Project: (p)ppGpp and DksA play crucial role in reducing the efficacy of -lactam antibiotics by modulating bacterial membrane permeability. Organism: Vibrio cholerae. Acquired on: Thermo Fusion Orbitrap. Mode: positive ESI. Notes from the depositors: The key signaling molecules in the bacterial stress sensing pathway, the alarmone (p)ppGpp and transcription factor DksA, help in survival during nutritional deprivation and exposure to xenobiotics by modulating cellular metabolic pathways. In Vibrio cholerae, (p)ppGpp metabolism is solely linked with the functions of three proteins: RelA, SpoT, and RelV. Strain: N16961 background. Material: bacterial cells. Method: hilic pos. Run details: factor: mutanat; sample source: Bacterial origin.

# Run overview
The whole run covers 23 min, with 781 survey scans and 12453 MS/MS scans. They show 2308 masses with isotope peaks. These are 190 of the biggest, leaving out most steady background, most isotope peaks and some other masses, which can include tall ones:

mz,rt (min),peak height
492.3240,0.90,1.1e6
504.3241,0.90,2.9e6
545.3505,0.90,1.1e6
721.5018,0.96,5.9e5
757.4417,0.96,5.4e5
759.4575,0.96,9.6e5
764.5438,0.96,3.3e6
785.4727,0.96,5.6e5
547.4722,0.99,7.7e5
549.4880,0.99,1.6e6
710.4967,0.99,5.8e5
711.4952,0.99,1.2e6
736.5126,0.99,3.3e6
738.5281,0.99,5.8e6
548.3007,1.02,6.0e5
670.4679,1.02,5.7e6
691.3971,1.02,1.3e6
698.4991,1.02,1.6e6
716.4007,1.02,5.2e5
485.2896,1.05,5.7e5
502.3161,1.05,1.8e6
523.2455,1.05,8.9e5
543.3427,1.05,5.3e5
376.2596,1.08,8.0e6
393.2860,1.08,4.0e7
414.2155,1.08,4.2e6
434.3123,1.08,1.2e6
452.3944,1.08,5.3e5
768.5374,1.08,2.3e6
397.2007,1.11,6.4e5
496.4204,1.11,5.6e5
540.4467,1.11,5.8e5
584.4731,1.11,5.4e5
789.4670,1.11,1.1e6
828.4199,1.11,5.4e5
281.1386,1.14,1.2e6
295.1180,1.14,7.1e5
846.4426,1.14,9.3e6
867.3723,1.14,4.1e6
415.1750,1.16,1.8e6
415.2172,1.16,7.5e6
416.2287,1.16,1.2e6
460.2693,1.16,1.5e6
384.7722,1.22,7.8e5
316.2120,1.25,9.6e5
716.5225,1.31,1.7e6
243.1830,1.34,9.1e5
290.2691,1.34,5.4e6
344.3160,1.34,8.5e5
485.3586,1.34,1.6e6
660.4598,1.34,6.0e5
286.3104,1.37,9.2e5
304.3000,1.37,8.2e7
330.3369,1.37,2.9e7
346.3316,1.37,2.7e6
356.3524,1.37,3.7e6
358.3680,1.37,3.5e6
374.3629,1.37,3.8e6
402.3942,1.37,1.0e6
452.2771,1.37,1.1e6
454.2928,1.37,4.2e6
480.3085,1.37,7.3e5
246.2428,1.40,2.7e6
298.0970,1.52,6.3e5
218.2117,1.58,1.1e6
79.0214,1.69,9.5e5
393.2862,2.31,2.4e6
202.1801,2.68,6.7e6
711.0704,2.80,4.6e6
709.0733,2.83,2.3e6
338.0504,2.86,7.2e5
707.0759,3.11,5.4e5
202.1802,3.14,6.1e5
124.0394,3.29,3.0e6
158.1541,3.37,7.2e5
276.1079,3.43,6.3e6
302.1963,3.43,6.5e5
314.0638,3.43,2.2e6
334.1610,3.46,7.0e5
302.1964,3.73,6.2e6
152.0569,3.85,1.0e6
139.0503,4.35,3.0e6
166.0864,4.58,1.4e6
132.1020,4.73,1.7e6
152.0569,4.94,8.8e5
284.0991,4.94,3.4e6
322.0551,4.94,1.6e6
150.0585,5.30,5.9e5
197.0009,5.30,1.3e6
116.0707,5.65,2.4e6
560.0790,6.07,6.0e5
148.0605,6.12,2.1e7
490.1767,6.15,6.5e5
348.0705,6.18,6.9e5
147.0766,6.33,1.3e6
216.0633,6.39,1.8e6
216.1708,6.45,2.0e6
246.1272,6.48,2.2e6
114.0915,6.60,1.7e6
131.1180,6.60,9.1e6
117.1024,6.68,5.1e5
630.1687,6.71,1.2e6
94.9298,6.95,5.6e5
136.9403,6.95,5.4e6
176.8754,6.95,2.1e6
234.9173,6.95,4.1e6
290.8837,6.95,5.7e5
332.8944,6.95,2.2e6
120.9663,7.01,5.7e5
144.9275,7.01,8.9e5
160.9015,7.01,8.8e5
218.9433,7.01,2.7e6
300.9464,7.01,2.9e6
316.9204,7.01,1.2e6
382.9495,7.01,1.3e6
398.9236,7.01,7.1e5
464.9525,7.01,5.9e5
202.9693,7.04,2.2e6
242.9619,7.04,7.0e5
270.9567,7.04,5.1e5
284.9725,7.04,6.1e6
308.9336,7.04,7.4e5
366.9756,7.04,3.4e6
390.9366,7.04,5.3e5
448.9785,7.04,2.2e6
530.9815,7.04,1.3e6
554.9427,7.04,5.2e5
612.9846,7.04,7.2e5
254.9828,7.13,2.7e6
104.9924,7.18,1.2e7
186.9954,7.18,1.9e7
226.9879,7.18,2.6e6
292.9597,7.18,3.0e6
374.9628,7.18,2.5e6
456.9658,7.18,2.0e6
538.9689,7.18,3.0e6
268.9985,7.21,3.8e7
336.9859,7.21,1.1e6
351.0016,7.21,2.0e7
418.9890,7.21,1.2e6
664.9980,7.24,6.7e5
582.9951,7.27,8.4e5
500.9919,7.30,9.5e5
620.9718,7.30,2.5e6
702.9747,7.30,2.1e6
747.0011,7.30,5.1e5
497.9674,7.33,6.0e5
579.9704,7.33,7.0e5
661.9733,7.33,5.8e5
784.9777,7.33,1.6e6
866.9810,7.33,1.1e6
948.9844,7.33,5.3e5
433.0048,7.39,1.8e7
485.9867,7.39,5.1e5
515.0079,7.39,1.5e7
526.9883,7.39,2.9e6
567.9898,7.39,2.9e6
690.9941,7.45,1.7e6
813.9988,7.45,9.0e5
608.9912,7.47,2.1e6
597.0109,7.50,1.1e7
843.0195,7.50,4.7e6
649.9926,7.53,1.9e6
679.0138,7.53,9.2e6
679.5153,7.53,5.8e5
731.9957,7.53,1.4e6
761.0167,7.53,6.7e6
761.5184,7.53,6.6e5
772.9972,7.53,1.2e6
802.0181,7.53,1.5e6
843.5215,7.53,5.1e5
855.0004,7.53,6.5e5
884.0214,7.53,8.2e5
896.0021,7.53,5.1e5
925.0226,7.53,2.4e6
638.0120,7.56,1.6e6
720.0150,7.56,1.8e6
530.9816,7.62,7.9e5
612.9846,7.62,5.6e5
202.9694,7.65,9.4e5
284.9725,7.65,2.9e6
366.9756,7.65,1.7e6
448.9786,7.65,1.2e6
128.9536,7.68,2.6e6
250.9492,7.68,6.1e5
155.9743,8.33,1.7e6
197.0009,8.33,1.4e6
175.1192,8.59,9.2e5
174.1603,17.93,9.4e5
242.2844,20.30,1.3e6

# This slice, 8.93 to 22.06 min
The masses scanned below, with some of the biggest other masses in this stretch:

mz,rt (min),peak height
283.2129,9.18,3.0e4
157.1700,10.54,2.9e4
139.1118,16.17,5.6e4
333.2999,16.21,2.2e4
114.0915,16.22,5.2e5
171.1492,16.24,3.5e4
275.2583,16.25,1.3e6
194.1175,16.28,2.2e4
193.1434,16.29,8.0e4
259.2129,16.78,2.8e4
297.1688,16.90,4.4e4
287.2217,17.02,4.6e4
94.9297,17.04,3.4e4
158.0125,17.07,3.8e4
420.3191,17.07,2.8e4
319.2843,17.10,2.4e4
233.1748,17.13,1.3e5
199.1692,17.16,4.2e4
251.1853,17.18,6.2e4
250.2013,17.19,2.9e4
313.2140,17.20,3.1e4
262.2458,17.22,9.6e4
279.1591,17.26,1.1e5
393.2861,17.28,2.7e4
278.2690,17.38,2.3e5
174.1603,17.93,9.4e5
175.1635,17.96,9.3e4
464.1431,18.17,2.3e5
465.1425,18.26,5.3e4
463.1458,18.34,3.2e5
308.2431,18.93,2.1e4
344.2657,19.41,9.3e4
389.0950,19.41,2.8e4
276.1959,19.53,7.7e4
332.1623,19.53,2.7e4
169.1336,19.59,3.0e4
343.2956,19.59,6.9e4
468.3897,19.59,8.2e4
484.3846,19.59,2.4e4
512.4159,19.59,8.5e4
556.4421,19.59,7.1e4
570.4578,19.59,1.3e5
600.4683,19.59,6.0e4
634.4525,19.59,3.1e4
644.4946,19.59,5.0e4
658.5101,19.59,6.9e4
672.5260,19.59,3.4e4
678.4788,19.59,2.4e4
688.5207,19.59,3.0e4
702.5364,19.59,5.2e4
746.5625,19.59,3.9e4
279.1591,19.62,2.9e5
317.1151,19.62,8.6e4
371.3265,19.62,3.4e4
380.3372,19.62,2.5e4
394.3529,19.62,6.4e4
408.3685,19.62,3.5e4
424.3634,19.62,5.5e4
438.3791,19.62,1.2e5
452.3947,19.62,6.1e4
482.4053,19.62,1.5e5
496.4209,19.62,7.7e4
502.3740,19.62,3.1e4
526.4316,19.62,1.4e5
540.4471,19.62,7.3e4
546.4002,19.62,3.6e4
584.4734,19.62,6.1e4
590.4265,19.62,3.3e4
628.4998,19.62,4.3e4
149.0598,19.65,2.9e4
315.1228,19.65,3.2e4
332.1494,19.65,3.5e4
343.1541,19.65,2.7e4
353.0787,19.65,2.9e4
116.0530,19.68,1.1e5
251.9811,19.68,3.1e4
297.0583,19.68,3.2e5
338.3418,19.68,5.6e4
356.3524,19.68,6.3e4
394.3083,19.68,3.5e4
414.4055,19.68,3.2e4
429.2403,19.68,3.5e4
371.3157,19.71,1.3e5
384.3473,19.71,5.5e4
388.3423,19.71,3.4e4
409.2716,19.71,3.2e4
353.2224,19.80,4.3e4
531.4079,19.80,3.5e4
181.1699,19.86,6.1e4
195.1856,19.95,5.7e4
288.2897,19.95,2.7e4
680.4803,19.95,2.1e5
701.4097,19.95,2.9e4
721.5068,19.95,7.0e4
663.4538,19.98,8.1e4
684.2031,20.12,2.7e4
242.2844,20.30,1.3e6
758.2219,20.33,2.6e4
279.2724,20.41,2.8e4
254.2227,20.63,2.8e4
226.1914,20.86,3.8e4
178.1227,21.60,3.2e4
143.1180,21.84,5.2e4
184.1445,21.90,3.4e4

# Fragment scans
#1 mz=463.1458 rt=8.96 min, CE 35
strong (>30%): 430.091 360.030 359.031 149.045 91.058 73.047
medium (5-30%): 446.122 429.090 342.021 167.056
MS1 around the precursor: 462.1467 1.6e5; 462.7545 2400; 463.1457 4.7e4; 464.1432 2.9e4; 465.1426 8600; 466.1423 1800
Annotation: Reads as siloxane background ion. Estimated probability 0.95.

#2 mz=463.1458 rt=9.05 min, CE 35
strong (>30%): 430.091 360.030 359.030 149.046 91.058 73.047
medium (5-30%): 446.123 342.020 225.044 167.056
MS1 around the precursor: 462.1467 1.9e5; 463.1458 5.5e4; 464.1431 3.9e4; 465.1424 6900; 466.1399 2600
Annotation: Reads as siloxane background ion. Estimated probability 0.95.

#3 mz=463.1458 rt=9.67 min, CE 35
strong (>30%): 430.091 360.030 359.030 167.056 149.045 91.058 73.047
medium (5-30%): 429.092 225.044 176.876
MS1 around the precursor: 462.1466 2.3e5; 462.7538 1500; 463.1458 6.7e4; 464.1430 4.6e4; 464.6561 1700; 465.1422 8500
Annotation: Reads as siloxane background ion. Estimated probability 0.95.

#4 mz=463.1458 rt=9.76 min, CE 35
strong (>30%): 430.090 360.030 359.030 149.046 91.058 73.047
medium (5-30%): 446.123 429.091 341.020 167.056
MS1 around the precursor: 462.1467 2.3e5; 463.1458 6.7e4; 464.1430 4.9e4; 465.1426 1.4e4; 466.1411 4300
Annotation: Reads as siloxane background ion. Estimated probability 0.95.

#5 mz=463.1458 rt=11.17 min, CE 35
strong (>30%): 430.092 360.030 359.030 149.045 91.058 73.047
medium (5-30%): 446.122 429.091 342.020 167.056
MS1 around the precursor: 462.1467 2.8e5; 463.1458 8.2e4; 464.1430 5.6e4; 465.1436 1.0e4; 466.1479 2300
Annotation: Reads as siloxane background ion. Estimated probability 0.95.

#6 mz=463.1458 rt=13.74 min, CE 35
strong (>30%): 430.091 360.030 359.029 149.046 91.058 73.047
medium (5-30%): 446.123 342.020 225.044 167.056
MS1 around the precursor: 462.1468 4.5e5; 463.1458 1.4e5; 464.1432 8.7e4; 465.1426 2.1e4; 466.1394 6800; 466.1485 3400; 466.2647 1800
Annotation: Reads as siloxane background ion. Estimated probability 0.95.

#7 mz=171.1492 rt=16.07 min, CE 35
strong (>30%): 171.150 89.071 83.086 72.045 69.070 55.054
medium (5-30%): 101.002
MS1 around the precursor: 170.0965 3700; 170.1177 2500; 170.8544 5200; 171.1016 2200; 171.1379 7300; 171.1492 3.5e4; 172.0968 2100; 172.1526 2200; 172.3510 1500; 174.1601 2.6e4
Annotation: C9H19N2O+; most likely C9H18N2O as [M+H]+. No structure assigned. Estimated probability 0.87.
Possible structures for C9H18N2O [M+H]+ (probability):
  3-Cyclohexyl-1,1-dimethylurea, CN(C)C(=O)NC1CCCCC1: 0.13
  not listed: 0.87
Fragment ions:
  55.054 = C4H7+
  69.070 = C5H9+
  72.045 = C3H6NO+ (loss of C6H13N)
  83.086 = C6H11+ (loss of C3H8N2O)
  89.071 = C3H9N2O+ (loss of C6H10)
  171.150 = C9H19N2O+ precursor

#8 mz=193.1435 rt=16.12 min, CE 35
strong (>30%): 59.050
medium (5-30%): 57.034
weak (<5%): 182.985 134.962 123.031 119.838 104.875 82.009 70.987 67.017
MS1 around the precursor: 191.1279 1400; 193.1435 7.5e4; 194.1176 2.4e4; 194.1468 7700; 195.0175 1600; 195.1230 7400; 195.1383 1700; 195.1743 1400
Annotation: Ion formula C9H21O4+; adduct and structure open. Estimated probability 0.91.
Possible structures for C9H20O4 [M+H]+ (probability):
  2-[2-(2-hydroxypropoxy)propoxy]propan-1-ol, CC(O)COC(C)COC(C)CO: 0.20
  CC(CO)OCCCOCCCO (in silico): 0.04
  not listed: 0.76
Fragment ions:
  57.034 = C3H5O+
  59.050 = C3H7O+

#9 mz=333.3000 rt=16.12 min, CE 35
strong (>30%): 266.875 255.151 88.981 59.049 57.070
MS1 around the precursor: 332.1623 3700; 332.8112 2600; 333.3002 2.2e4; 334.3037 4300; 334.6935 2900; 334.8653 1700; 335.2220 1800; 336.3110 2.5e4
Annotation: Ion formula C19H41O4+; adduct and structure open. Estimated probability 0.93.
Fragment ions:
  57.070 = C4H9+
  59.049 = C3H7O+

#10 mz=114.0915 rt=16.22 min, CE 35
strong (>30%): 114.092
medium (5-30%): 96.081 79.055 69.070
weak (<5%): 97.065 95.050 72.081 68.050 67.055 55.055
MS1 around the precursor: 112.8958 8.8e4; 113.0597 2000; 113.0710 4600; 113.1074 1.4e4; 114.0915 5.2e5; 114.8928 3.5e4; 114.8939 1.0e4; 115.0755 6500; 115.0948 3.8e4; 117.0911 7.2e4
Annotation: Ion formula C6H12NO+; adduct and structure open. Estimated probability 1.00.
Fragment ions:
  55.055 = C4H7+ (loss of C2H5NO)
  67.055 = C5H7+ (loss of CH5NO)
  68.050 = C4H6N+ (loss of C2H6O)
  69.070 = C5H9+ (loss of CH3NO)
  72.081 = C4H10N+ (loss of C2H2O)
  79.055 = C6H7+ (loss of H2O + NH3)
  96.081 = C6H10N+ (loss of H2O)
  97.065 = C6H9O+ (loss of NH3)
  114.092 = C6H12NO+ precursor

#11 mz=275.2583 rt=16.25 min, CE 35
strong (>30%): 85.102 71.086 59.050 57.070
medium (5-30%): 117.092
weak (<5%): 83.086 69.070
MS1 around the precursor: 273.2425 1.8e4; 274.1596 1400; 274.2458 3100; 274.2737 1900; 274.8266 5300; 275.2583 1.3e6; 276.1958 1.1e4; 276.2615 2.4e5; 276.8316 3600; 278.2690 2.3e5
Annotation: C16H35O3+; most likely C16H34O3 as [M+H]+. No structure assigned. Estimated probability 0.99.
Possible structures for C16H34O3 [M+H]+ (probability):
  1-(1-decoxypropan-2-yloxy)propan-2-ol, CCCCCCCCCCOCC(C)OCC(C)O: 0.11
  CC(C)CCCC(C)CCOCC(C)OCC(C)O (in silico): 0.08
  not listed: 0.81
Fragment ions:
  57.070 = C4H9+
  59.050 = C3H7O+
  69.070 = C5H9+
  71.086 = C5H11+
  85.102 = C6H13+
  117.092 = C6H13O2+

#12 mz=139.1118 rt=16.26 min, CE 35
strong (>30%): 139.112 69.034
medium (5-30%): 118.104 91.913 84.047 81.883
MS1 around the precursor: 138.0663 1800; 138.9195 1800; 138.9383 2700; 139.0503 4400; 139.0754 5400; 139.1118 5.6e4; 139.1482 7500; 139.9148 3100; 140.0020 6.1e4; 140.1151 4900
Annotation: Ion formula C9H15O+; adduct and structure open. Estimated probability 1.00.
Possible structures for C9H14O [M+H]+ (probability):
  Isophorone, CC1=CC(=O)CC(C)(C)C1: 0.34
  not listed: 0.66
Fragment ions:
  69.034 = C4H5O+ (loss of C5H10)
  139.112 = C9H15O+ precursor

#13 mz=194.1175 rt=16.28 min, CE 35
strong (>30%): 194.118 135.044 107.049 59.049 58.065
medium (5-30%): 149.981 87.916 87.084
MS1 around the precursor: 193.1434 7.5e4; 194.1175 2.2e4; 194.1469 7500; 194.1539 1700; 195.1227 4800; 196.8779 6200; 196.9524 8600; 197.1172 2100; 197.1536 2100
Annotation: Ion formula C11H16NO2+; adduct and structure open. Estimated probability 1.00.
Possible structures for C11H16NO2 [M]+ (probability):
  (4-carboxyphenyl)methyl-trimethylazanium, C[N+](C)(C)Cc1ccc(C(=O)O)cc1: 0.33
  not listed: 0.67
Fragment ions:
  58.065 = C3H8N+
  59.049 = C3H7O+
  107.049 = C7H7O+ (loss of C4H9NO)
  135.044 = C8H7O2+ (loss of C3H9N)
  194.118 = C11H16NO2+ precursor

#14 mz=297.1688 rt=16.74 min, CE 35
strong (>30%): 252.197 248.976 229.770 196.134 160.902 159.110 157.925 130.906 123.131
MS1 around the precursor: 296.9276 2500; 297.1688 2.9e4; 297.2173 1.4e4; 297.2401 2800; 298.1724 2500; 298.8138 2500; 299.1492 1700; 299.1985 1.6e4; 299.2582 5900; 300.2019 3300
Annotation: Tentative composition C16H25O5+. This ion alone may not settle the call. Much of the strong signal is not assigned to this ion.

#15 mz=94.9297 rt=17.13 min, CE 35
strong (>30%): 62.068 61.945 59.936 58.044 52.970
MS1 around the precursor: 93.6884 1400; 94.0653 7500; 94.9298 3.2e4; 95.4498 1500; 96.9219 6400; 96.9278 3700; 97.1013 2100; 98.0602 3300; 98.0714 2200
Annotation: Reads as inorganic or metal-containing ion. Estimated probability 0.65.

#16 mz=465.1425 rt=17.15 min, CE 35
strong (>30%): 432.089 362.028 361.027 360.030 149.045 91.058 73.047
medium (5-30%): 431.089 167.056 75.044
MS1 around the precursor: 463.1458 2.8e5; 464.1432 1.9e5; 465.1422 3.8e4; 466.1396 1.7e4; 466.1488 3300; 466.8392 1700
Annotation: Reads as metal adduct ion. Estimated probability 0.81.

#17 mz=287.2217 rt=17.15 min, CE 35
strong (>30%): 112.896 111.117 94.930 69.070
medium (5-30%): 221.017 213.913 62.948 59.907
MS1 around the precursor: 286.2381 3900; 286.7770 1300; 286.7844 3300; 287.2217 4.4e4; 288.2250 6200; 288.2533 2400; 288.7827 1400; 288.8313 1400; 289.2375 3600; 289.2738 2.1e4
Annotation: Likely 2,2,4-Trimethyl-1,3-pentadienol diisobutyrate, CC(C)C(=O)OCC(C)(C)C(OC(=O)C(C)C)C(C)C (C16H30O4, [M+H]+). Much of the strong signal is not assigned to this ion.

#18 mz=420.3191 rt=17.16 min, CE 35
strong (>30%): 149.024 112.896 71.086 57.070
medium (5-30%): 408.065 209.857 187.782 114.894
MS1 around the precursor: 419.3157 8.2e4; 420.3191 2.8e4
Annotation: Tentatively Diisononyl phthalate, CC(C)CCCCCCOC(=O)c1ccccc1C(=O)OCCCCCCC(C)C or a related isomer (C26H42O4, [M+H]+). Estimated probability 0.54. Class: Benzene and substituted derivatives. The selected precursor is its M+1 isotope peak.

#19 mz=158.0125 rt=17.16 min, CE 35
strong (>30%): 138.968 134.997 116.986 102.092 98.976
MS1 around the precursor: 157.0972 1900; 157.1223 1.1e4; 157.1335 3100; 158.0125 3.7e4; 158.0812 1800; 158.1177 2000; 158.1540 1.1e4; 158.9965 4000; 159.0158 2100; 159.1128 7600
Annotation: Reads as inorganic or metal-containing ion. Estimated probability 0.65.

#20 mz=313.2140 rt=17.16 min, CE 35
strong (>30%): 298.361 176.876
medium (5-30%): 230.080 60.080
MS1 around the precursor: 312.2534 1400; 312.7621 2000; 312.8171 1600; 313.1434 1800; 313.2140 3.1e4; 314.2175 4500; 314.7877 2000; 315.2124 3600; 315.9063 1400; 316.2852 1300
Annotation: Ion formula C16H34KO3+; adduct and structure open. This ion alone may not settle the call. Much of the strong signal is not assigned to this ion.

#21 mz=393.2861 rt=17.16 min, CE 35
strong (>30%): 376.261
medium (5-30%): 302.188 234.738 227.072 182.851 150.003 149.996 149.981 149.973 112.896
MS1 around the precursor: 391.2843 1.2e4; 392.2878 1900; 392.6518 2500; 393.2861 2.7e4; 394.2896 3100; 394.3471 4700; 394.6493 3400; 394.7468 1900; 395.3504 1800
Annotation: Tentatively CC(C)(C)C(=O)Nc1cc(NC(=O)C(C)(C)C)cc(NC(=O)C(C)(C)C)c1 (C21H33N3O3, [M+NH4]+). Estimated probability 0.56. Class: Benzene and substituted derivatives. A better scan would help confirm this.
Possible structures for C21H33N3O3 [M+NH4]+ (probability):
  CC(C)(C)C(=O)Nc1cc(NC(=O)C(C)(C)C)cc(NC(=O)C(C)(C)C)c1: 0.56
  not listed: 0.44
Fragment ions:
  302.188 = C19H26O3+•
  376.261 = C21H34N3O3+ (loss of NH3)

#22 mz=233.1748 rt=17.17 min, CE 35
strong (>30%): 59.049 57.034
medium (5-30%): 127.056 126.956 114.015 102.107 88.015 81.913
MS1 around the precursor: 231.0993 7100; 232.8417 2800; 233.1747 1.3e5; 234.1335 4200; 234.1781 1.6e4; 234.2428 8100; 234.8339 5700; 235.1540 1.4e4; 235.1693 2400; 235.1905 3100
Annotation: Tentative composition C12H25O4+. Estimated probability 0.87.
Fragment ions:
  57.034 = C3H5O+
  59.049 = C3H7O+

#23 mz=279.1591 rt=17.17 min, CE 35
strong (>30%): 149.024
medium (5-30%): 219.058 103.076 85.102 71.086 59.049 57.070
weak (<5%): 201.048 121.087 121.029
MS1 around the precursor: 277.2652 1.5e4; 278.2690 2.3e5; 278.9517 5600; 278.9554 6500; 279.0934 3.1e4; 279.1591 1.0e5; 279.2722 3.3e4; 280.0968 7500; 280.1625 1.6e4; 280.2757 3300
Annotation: C16H23O4+; most likely C16H22O4 as [M+H]+. No structure assigned. Estimated probability 1.00. Class: Benzene and substituted derivatives.
Fragment ions:
  57.070 = C4H9+
  59.049 = C3H7O+
  71.086 = C5H11+
  85.102 = C6H13+
  103.076 = C5H11O2+
  121.087 = C5H13O3+
  149.024 = C8H5O3+

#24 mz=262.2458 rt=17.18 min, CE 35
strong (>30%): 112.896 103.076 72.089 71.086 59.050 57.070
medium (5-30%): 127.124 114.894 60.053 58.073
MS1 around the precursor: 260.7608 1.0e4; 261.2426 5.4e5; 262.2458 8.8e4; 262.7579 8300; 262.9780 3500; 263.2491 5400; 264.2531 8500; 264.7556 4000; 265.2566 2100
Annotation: Ion formula C15H33O3+; adduct and structure open. The selected precursor is its M+1 isotope peak.

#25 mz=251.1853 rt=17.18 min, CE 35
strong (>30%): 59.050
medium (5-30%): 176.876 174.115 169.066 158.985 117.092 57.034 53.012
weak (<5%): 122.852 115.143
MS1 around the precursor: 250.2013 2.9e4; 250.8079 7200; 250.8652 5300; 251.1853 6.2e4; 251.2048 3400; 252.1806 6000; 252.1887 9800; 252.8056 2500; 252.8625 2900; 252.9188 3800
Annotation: C12H27O5+; most likely C12H26O5 as [M+H]+. No structure assigned. Estimated probability 0.93. Class: Organooxygen compounds. A better scan would help confirm this.
Possible structures for C12H26O5 [M+H]+ (probability):
  Tetrapropylene glycol, CC(O)COC(C)COC(C)COC(C)CO: 0.48
  CC(O)COCC(C)OC(C)COCC(C)O: 0.06
  1-[2-[2-(2-hydroxypropoxy)propoxy]propoxy]propan-2-ol, CC(O)COCC(C)OCC(C)OCC(C)O: 0.05
  3-[3-[3-(3-hydroxypropoxy)propoxy]propoxy]propan-1-ol, OCCCOCCCOCCCOCCCO: 0.03
  not listed: 0.38
Fragment ions:
  57.034 = C3H5O+
  59.050 = C3H7O+
  117.092 = C6H13O2+

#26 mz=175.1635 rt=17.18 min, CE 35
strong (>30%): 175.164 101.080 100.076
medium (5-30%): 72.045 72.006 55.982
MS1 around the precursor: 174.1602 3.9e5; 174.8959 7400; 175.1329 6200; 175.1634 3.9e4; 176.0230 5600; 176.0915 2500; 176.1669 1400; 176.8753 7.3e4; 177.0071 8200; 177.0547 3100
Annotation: Tentatively N-[3-(3-aminopropylamino)propyl]acetamide, CC(=O)NCCCNCCCN (C8H19N3O, [M+H]+). Estimated probability 0.59. Class: Carboxylic acids and derivatives. The selected precursor is its M+1 isotope peak.

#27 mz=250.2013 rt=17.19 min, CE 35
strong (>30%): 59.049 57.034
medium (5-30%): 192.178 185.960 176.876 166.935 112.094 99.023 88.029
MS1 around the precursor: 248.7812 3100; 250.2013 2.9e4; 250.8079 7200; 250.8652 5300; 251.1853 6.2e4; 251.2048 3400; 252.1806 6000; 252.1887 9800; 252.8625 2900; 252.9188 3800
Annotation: C12H28NO4+; most likely C12H24O4 as [M+NH4]+. No structure assigned. A better scan would help confirm this. Estimated probability 0.89.
Fragment ions:
  57.034 = C3H5O+
  59.049 = C3H7O+

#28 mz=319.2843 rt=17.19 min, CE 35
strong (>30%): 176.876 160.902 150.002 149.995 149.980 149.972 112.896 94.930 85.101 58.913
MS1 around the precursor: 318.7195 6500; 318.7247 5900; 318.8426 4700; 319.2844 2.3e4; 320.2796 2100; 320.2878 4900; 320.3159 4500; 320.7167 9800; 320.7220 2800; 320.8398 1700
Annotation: Tentative composition C18H39O4+. This ion alone may not settle the call. Much of the strong signal is not assigned to this ion.

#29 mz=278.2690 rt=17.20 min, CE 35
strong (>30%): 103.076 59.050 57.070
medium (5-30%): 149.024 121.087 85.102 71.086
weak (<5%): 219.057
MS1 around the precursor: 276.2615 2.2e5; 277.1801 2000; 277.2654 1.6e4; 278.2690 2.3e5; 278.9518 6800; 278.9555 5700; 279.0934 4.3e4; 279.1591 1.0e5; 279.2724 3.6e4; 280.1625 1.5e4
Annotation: Tentatively 1-[2-(2-methoxyethoxy)ethoxy]decane, CCCCCCCCCCOCCOCCOC or a related isomer (C15H32O3, [M+NH4]+). Estimated probability 0.52. Class: Organooxygen compounds.
Fragment ions:
  57.070 = C4H9+
  59.050 = C3H7O+
  71.086 = C5H11+
  85.102 = C6H13+
  103.076 = C5H11O2+
  121.087 = C5H13O3+

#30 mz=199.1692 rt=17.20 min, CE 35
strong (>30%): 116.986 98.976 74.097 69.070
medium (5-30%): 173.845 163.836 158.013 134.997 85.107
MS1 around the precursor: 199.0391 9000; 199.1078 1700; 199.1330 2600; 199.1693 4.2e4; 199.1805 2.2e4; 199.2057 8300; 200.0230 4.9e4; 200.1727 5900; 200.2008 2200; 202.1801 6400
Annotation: Tentative composition C12H23O2+. Much of the strong signal is not assigned to this ion. The spectrum may be mixed.

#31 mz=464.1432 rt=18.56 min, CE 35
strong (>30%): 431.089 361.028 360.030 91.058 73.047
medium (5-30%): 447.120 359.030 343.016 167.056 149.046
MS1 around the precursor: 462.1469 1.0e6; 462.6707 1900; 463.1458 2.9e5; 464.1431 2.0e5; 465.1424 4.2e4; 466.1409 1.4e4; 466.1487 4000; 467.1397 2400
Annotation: No formula scored well. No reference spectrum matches.

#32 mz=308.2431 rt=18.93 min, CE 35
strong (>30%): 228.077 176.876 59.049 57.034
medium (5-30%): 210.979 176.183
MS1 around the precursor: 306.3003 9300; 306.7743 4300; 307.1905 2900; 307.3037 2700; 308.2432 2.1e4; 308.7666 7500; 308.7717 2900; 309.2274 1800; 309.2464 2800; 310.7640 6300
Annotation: Ion formula C15H34NO5+; adduct and structure open. This ion alone may not settle the call. Estimated probability 0.96.
Fragment ions:
  57.034 = C3H5O+
  59.049 = C3H7O+

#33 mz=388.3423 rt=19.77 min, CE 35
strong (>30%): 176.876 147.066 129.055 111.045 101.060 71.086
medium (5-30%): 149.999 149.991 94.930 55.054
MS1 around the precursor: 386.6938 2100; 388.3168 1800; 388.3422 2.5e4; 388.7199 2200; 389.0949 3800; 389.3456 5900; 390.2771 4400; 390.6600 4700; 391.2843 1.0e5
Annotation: Likely Di(2-ethylhexyl) adipate, CCCCC(CC)COC(=O)CCCCC(=O)OCC(CC)CCCC (C22H42O4, [M+NH4]+). Estimated probability 0.84. Class: Fatty Acyls.
Possible structures for C22H42O4 [M+NH4]+ (probability):
  Di(2-ethylhexyl) adipate, CCCCC(CC)COC(=O)CCCCC(=O)OCC(CC)CCCC: 0.84
  not listed: 0.16
Fragment ions:
  55.054 = C4H7+
  71.086 = C5H11+
  101.060 = C5H9O2+
  111.045 = C6H7O2+
  129.055 = C6H9O3+
  147.066 = C6H11O4+

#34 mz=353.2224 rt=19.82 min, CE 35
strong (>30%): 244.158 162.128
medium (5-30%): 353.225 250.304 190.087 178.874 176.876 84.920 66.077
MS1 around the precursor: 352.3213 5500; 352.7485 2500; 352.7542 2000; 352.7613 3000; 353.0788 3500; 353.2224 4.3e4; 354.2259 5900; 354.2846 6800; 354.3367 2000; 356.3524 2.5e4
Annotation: Ion formula C22H29N2O2+; adduct and structure open. Estimated probability 1.00. Class: Oxazinanes.
Fragment ions:
  162.128 = C11H16N+
  190.087 = C11H12NO2+
  244.158 = C15H20N2O+•
  353.225 = C22H29N2O2+ precursor

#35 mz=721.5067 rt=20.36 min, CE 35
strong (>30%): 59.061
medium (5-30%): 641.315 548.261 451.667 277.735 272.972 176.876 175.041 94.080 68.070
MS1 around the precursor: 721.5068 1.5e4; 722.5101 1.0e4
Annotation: Tentative composition C44H70N2O4P+. This ion alone may not settle the call. Much of the strong signal is not assigned to this ion.

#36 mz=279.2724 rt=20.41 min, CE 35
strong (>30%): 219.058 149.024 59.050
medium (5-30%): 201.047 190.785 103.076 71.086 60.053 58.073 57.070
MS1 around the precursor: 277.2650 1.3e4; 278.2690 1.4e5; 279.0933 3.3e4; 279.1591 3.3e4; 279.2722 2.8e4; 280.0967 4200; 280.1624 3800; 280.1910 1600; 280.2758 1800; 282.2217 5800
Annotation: Ion formula C15H36NO3+; adduct and structure open. The selected precursor is its M+1 isotope peak. The spectrum may be mixed.

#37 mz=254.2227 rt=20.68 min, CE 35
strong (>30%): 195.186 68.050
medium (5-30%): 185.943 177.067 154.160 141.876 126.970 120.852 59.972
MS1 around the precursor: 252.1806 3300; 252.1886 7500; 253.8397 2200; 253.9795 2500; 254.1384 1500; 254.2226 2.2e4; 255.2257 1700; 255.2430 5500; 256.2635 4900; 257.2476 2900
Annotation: Candidate ion formulas, none certain: C14H28N3O+ 0.27. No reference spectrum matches.

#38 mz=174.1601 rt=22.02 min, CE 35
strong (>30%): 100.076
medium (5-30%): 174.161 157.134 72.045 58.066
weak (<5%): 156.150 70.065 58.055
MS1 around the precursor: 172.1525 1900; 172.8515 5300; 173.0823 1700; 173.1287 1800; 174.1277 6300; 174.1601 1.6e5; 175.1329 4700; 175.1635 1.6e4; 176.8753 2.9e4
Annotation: Tentatively N-[3-(3-aminopropylamino)propyl]acetamide, CC(=O)NCCCNCCCN (C8H19N3O, [M+H]+). Estimated probability 0.52. Class: Carboxylic acids and derivatives.
Possible structures for C8H19N3O [M+H]+ (probability):
  N-[3-(3-aminopropylamino)propyl]acetamide, CC(=O)NCCCNCCCN: 0.52
  not listed: 0.48
Fragment ions:
  58.066 = C3H8N+
  72.045 = C3H6NO+
  100.076 = C5H10NO+ (loss of C3H10N2)
  156.150 = C8H18N3+ (loss of H2O)
  157.134 = C8H17N2O+ (loss of NH3)
  174.161 = C8H20N3O+ precursor

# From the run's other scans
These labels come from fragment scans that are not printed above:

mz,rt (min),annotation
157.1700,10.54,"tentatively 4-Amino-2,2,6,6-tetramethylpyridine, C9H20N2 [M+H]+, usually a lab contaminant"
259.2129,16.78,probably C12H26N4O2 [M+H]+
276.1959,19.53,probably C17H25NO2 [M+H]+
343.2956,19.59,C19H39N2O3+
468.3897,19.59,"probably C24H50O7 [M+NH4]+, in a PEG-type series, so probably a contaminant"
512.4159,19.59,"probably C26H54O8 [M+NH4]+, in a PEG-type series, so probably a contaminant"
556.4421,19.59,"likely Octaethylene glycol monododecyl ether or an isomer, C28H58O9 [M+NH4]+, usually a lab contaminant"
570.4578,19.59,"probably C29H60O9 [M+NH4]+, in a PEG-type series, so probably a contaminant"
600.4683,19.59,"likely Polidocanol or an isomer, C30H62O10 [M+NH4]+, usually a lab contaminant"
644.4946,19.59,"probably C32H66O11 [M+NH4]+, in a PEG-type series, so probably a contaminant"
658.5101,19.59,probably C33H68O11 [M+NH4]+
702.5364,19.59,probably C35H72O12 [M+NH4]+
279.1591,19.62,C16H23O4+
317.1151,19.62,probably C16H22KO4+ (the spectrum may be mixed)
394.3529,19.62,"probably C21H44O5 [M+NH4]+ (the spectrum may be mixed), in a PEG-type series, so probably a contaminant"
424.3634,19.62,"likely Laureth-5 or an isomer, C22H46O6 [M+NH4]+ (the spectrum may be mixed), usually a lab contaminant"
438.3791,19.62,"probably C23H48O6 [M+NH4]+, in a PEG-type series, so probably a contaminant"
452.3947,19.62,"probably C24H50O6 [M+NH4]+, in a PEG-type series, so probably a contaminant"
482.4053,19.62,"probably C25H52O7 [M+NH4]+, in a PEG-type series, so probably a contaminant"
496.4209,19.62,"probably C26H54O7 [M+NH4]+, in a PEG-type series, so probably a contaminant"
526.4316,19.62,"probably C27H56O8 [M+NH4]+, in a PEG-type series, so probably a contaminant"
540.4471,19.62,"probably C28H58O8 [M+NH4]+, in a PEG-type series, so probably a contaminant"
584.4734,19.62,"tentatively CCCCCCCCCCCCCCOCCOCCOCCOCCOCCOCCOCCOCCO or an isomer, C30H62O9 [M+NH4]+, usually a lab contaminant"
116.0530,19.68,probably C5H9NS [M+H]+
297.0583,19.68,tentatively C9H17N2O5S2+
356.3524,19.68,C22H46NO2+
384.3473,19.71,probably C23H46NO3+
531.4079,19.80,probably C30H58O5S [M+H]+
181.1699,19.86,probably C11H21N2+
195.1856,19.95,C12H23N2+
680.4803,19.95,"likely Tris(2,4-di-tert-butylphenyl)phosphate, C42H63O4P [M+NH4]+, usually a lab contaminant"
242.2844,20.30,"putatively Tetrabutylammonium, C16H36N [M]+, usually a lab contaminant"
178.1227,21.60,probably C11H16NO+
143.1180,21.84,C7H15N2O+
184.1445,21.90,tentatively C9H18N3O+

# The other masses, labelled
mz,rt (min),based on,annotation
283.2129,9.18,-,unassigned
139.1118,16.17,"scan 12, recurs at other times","C9H15O+ (perhaps background, or a peak's tail)"
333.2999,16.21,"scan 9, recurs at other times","C19H41O4+ (perhaps background, or a peak's tail)"
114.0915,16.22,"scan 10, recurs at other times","C6H12NO+ (perhaps background, or a peak's tail)"
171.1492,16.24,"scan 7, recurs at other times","probably C9H18N2O [M+H]+ (perhaps background, or a peak's tail)"
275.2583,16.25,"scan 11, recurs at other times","probably C16H34O3 [M+H]+ (perhaps background, or a peak's tail)"
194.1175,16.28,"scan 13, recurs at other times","C11H16NO2+ (perhaps background, or a peak's tail)"
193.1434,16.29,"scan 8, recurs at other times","C9H21O4+ (perhaps background, or a peak's tail)"
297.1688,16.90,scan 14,tentatively C16H25O5+ (the spectrum may be mixed)
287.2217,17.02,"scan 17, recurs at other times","likely 2,2,4-Trimethyl-1,3-pentadienol diisobutyrate, C16H30O4 [M+H]+ (the spectrum may be mixed), usually a lab contaminant (perhaps background, or a peak's tail)"
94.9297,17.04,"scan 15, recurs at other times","probably an inorganic or metal-containing ion (perhaps background, or a peak's tail)"
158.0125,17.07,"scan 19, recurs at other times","probably an inorganic or metal-containing ion (perhaps background, or a peak's tail)"
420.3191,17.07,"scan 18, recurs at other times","perhaps an isotope peak of C26H43O4+ (perhaps background, or a peak's tail)"
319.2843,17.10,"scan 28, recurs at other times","tentatively C18H39O4+ (the spectrum may be mixed) (perhaps background, or a peak's tail)"
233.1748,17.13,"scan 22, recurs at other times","tentatively C12H25O4+ (perhaps background, or a peak's tail)"
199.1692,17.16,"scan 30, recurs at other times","tentatively C12H23O2+ (the spectrum may be mixed) (perhaps background, or a peak's tail)"
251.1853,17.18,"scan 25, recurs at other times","probably C12H26O5 [M+H]+ (perhaps background, or a peak's tail)"
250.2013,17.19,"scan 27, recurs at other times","probably C12H24O4 [M+NH4]+ (perhaps background, or a peak's tail)"
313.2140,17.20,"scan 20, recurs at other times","probably C16H34KO3+ (the spectrum may be mixed) (perhaps background, or a peak's tail)"
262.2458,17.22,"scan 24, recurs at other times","perhaps an isotope peak of C15H33O3+ (perhaps background, or a peak's tail)"
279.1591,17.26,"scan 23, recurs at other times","probably C16H22O4 [M+H]+ (perhaps background, or a peak's tail)"
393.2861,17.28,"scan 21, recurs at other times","tentatively CC(C)(C)C(=O)Nc1cc(NC(=O)C(C)(C)C)cc(NC(=O)C(C)(C)C)c1, C21H33N3O3 [M+NH4]+, usually a lab contaminant (perhaps background, or a peak's tail)"
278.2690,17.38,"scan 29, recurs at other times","tentatively 1-[2-(2-methoxyethoxy)ethoxy]decane or an isomer, C15H32O3 [M+NH4]+, usually a lab contaminant (perhaps background, or a peak's tail)"
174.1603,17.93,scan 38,"tentatively N-[3-(3-aminopropylamino)propyl]acetamide, C8H19N3O [M+H]+"
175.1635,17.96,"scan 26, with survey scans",probably an isotope peak of 174.1603
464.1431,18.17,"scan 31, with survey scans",probably an isotope peak of 462.1469
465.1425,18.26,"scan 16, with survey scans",probably an isotope peak of 462.1469
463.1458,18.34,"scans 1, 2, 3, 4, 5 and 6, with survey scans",probably an isotope peak of 462.1469
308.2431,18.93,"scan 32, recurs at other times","probably C15H34NO5+ (perhaps background, or a peak's tail)"
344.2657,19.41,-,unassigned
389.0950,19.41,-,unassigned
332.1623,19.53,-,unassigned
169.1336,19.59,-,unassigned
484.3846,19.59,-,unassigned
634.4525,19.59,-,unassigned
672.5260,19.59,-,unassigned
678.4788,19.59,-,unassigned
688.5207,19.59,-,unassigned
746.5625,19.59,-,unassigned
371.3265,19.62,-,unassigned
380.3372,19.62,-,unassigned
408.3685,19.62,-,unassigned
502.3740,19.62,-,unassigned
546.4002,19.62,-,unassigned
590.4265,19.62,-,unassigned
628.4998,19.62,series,"likely an ethoxylated polymer, one of a series with steps of C2H4O"
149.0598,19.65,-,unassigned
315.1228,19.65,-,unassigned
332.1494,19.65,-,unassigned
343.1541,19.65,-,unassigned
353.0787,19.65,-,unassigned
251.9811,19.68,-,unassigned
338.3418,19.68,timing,probably [M+H-H2O]+ of the molecule that gives 356.3524 (C22H45NO2)
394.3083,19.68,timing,probably [M+K]+ of the molecule that gives 356.3524 (C22H45NO2)
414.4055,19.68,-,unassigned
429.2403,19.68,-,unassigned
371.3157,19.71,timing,"probably [M+H]+ of the molecule that gives 388.3423 (likely Di(2-ethylhexyl) adipate), usually a lab contaminant"
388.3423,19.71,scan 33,"likely Di(2-ethylhexyl) adipate, C22H42O4 [M+NH4]+, usually a lab contaminant"
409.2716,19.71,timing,"probably [M+K]+ of the molecule that gives 388.3423 (likely Di(2-ethylhexyl) adipate), usually a lab contaminant"
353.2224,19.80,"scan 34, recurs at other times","C22H29N2O2+ (perhaps background, or a peak's tail)"
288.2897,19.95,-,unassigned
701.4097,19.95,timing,"probably [M+K]+ of the molecule that gives 680.4803 (likely Tris(2,4-di-tert-butylphenyl)phosphate), usually a lab contaminant"
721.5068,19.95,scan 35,tentatively C44H70N2O4P+ (the spectrum may be mixed)
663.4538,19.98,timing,"probably [M+H]+ of the molecule that gives 680.4803 (likely Tris(2,4-di-tert-butylphenyl)phosphate), usually a lab contaminant"
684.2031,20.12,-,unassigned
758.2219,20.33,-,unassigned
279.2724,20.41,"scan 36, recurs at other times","perhaps an isotope peak of C15H36NO3+ (perhaps background, or a peak's tail)"
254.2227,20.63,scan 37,unassigned
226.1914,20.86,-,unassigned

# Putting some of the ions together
- At 19.68 min, 3 masses probably come from one molecule, C22H45NO2: 356.3524 [M+H]+, 394.3083 [M+K]+ and 338.3418 [M+H-H2O]+.
- At 19.71 min, 3 masses probably come from one molecule, likely Di(2-ethylhexyl) adipate (C22H42O4), usually a lab contaminant: 388.3423 [M+NH4]+, 371.3157 [M+H]+ and 409.2716 [M+K]+.
- At 19.95 min, 3 masses probably come from one molecule, likely Tris(2,4-di-tert-butylphenyl)phosphate (C42H63O4P), usually a lab contaminant: 680.4803 [M+NH4]+, 663.4538 [M+H]+ and 701.4097 [M+K]+.